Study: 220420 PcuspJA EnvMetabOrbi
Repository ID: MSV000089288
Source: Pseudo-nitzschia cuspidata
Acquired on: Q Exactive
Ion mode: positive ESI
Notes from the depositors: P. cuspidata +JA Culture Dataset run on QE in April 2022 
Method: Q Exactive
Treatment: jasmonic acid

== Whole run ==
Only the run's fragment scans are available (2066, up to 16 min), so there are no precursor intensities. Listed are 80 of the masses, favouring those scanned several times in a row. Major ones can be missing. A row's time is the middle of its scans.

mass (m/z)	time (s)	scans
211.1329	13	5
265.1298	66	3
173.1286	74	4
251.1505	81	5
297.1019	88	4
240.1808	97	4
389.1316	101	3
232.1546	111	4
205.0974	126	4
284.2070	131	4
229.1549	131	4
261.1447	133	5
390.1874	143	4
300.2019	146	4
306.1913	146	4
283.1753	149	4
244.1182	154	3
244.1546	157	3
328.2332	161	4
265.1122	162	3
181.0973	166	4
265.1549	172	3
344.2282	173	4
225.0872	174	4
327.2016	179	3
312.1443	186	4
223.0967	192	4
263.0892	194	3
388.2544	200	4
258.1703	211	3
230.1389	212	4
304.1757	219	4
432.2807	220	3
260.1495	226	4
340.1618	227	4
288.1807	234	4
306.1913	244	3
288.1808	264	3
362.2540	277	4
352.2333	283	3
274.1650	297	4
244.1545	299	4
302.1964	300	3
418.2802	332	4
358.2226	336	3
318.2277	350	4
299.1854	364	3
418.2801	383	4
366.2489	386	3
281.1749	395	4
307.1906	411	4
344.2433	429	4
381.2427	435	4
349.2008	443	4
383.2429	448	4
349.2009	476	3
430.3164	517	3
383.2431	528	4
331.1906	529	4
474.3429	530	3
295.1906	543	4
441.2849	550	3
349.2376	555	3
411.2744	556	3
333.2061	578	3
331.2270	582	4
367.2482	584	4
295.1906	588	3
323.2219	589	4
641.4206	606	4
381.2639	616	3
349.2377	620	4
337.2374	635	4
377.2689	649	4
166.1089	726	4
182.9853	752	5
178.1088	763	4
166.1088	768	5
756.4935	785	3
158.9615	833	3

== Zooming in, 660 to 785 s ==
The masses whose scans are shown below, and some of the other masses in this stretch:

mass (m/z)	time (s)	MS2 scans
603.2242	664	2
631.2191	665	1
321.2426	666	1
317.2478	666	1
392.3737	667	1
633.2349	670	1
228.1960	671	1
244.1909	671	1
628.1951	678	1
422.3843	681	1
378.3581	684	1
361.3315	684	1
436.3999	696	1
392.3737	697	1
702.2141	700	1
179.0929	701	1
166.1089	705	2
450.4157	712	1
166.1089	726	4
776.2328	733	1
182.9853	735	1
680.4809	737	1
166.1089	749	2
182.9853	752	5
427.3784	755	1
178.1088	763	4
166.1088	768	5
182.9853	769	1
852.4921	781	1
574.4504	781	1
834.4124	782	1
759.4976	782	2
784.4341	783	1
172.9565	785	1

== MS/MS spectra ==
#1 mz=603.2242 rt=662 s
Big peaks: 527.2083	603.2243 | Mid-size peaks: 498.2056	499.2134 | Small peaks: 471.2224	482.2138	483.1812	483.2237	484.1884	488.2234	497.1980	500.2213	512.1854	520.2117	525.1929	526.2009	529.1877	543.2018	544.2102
Ion formula probably C35H31N4O6+. Estimated probability 0.57.
Chance of each structure for C35H30N4O6 [M+H]+:
C=CC1=C(C)C2=NC1=CC1=C(C)C3=C(O)C(O)(C(=O)OC)C(=C4N=C(C=c5[nH]c(c(C=C)c5C)=C2)C(C)=C4C=CC(=O)O)C3=N1 (0.46)
none of these (0.54)
Peak formulas, by exact mass:
603.2243: C35H31N4O6+ (precursor)
543.2018: C33H27N4O4+ (C2H4O2 lost)
529.1877: C32H25N4O4+ (C3H6O2 lost)
527.2083: C33H27N4O3+ (C2H4O3 lost)
525.1929: C33H25N4O3+ (C2H6O3 lost)
520.2117: C33H30NO5+ (C2HN3O lost)
512.1854: C34H26NO4+ (CH5N3O2 lost)
497.1980: C32H25N4O2+ (C3H6O4 lost)
488.2234: C33H30NO3+ (C2HN3O3 lost)

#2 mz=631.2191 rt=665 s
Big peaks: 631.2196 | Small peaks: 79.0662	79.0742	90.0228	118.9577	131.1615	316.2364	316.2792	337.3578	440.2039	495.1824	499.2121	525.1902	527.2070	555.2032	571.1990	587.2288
Losses from the precursor: CO2 to 587.2288, C2H4O2 to 571.1990. No formula scored well. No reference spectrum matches.

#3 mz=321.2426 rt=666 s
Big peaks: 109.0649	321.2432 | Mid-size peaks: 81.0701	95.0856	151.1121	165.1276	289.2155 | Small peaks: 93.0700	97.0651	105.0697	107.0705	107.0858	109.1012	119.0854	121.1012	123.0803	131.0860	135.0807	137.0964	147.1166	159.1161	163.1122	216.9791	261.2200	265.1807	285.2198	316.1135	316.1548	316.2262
Likely formula C20H32O3 ([M+H]+, ion C20H33O3+). Estimated probability 0.80.
Peak formulas, by exact mass:
321.2432: C20H33O3+ (precursor)
265.1807: C16H25O3+ (C4H8 lost)
165.1276: C11H17O+ (C9H16O2 lost)
163.1122: C11H15O+ (C9H18O2 lost)
151.1121: C10H15O+ (C10H18O2 lost)
147.1166: C11H15+ (C9H18O3 lost)
135.0807: C9H11O+ (C11H22O2 lost)
131.0860: C10H11+ (C10H22O3 lost)
119.0854: C9H11+
109.1012: C8H13+
109.0649: C7H9O+
107.0858: C8H11+
107.0705: C4H11O3+
105.0697: C8H9+
97.0651: C6H9O+
95.0856: C7H11+
93.0700: C7H9+
81.0701: C6H9+

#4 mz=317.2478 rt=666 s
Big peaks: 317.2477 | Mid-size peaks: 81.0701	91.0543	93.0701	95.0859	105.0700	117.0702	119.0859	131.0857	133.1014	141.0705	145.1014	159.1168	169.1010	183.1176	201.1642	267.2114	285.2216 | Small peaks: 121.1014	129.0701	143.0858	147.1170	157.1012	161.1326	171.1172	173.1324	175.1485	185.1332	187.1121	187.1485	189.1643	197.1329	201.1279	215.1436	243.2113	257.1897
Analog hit: FA 20:4;O | [M+H-H2O]+ | delta +14.0157 | +CH2. Ion formula C21H33O2+. Most simply one more CH2 (methylated form or homolog), position undetermined. The scaffold is a hypothesis.
Peak formulas, by exact mass:
317.2477: C21H33O2+ (precursor)
285.2216: C20H29O+ (CH4O lost)
267.2114: C20H27+
257.1897: C18H25O+ (C3H8O lost)
243.2113: C18H27+ (C3H6O2 lost)
215.1436: C15H19O+ (C6H14O lost)
201.1642: C15H21+ (C6H12O2 lost)
201.1279: C14H17O+ (C7H16O lost)
189.1643: C14H21+ (C7H12O2 lost)
187.1485: C14H19+ (C7H14O2 lost)
187.1121: C13H15O+ (C8H18O lost)
185.1332: C14H17+ (C7H16O2 lost)
175.1485: C13H19+ (C8H14O2 lost)
173.1324: C13H17+ (C8H16O2 lost)
171.1172: C13H15+ (C8H18O2 lost)
169.1010: C13H13+
161.1326: C12H17+ (C9H16O2 lost)
157.1012: C12H13+ (C9H20O2 lost)
147.1170: C11H15+ (C10H18O2 lost)
145.1014: C11H13+ (C10H20O2 lost)
143.0858: C11H11+ (C10H22O2 lost)
141.0705: C11H9+
131.0857: C10H11+ (C11H22O2 lost)
129.0701: C10H9+ (C11H24O2 lost)
119.0859: C9H11+ (C12H22O2 lost)
117.0702: C9H9+
105.0700: C8H9+
95.0859: C7H11+
93.0701: C7H9+
91.0543: C7H7+
81.0701: C6H9+

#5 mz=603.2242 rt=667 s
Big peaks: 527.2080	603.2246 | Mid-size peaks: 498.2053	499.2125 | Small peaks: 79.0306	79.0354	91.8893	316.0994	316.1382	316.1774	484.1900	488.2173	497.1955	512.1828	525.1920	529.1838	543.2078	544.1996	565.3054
Ion formula probably C35H31N4O6+. Estimated probability 0.57.
Chance of each structure for C35H30N4O6 [M+H]+:
C=CC1=C(C)C2=NC1=CC1=C(C)C3=C(O)C(O)(C(=O)OC)C(=C4N=C(C=c5[nH]c(c(C=C)c5C)=C2)C(C)=C4C=CC(=O)O)C3=N1 (0.46)
none of these (0.54)
Peak formulas, by exact mass:
603.2246: C35H31N4O6+ (precursor)
527.2080: C33H27N4O3+ (C2H4O3 lost)
525.1920: C33H25N4O3+ (C2H6O3 lost)
512.1828: C29H26N3O6+ (C6H5N lost)
497.1955: C31H29O6+ (C4H2N4 lost)
316.0994: C23H12N2+•

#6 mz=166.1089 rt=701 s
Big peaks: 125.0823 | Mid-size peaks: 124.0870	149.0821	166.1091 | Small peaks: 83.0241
Composition C7H12N5+; not identified further. Estimated probability 1.00.
Peak formulas, by exact mass:
166.1091: C7H12N5+ (precursor)
149.0821: C7H9N4+ (NH3 lost)
125.0823: C5H9N4+ (C2H3N lost)
124.0870: C6H10N3+ (CH2N2 lost)

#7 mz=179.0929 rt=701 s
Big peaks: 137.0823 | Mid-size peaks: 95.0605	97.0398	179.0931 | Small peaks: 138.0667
Composition C8H11N4O+; not identified further. Estimated probability 0.96.
Peak formulas, by exact mass:
179.0931: C8H11N4O+ (precursor)
138.0667: C6H8N3O+ (C2H3N lost)
137.0823: C6H9N4+ (C2H2O lost)
97.0398: C4H5N2O+ (C4H6N2 lost)
95.0605: C5H7N2+ (C3H4N2O lost)

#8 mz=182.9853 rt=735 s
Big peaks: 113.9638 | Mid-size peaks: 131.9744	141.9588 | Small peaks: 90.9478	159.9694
Likely inorganic or metal-containing ion. Estimated probability 0.80.

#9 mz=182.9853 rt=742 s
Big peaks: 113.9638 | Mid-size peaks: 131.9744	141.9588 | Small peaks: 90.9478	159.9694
Likely inorganic or metal-containing ion. Estimated probability 0.80.

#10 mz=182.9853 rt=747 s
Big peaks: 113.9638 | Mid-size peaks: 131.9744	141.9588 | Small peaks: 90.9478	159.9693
Likely inorganic or metal-containing ion. Estimated probability 0.80.

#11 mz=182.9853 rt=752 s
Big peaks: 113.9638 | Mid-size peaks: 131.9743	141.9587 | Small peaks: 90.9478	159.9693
Likely inorganic or metal-containing ion. Estimated probability 0.80.

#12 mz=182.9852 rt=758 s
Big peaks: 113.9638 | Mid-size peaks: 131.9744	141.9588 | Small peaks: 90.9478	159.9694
Likely inorganic or metal-containing ion. Estimated probability 0.80.

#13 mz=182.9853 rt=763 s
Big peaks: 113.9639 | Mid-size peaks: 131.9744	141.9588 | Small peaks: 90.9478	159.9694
Likely inorganic or metal-containing ion. Estimated probability 0.80.

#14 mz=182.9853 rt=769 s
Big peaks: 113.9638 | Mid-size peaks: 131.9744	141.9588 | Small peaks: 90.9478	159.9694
Likely inorganic or metal-containing ion. Estimated probability 0.80.

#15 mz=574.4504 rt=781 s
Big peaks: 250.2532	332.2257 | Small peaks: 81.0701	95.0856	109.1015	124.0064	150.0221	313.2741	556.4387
[M+H]+ of C32H63NO5S; a weak lead is CCCCCCCCC=CCCCCCCCCCC(=O)NC(CS(=O)(=O)O)C(O)CCCCCCCCC or something close to it. Estimated probability 0.51. Class: Fatty Acyls.
Peak formulas, by exact mass:
556.4387: C32H62NO4S+ (H2O lost)
332.2257: C17H34NO3S+
313.2741: C19H37O3+
250.2532: C17H32N+
150.0221: C4H8NO3S+
124.0064: C2H6NO3S+
109.1015: C8H13+
95.0856: C7H11+
81.0701: C6H9+

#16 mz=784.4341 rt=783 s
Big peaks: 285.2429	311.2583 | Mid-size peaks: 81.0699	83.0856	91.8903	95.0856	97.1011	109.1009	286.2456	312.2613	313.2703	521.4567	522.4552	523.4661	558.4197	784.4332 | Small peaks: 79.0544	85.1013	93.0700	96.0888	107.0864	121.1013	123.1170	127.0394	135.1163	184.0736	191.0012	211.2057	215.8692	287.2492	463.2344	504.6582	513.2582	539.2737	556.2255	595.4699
Small ions: 127.0394 C6H7O3+, 123.1170 C9H15+, 109.1009 C8H13+, 97.1011 C7H13+, 95.0856 C7H11+, 93.0700 C7H9+, 85.1013 C6H13+, 83.0856 C6H11+, 81.0699 C6H9+, 79.0544 C6H7+. No formula scored well. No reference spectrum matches.

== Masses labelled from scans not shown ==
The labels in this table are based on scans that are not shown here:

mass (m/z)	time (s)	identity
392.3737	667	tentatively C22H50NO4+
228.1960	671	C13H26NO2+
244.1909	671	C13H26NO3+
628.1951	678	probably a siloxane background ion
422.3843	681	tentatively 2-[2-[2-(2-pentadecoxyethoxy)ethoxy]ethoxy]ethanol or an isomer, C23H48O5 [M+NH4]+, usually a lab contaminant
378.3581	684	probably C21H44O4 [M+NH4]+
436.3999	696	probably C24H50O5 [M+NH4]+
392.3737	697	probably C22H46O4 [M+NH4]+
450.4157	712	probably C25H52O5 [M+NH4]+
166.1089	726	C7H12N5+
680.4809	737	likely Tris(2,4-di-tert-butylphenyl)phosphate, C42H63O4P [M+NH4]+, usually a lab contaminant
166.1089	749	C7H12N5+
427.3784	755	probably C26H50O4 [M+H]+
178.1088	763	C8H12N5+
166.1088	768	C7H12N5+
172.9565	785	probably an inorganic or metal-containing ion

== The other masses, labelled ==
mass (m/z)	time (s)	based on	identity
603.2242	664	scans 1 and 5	tentatively C35H31N4O6+
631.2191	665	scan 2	unlabelled
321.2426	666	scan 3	probably C20H32O3 [M+H]+
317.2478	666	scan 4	C21H33O2+
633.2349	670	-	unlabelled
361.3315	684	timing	probably [M+H]+ of the molecule that gives 378.3581 (C21H44O4)
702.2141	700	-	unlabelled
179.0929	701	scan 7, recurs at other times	C8H11N4O+ (perhaps background, or a peak's tail)
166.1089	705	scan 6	C7H12N5+
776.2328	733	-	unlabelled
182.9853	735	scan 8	probably an inorganic or metal-containing ion
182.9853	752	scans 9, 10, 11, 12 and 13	probably an inorganic or metal-containing ion
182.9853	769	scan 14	probably an inorganic or metal-containing ion
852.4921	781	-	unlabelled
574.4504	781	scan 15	tentatively CCCCCCCCC=CCCCCCCCCCC(=O)NC(CS(=O)(=O)O)C(O)CCCCCCCCC or an isomer, C32H63NO5S [M+H]+
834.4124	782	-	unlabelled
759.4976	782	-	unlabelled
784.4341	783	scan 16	unlabelled

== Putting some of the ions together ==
- At 684 s, 2 masses probably come from one molecule, C21H44O4: 378.3581 [M+NH4]+ and 361.3315 [M+H]+.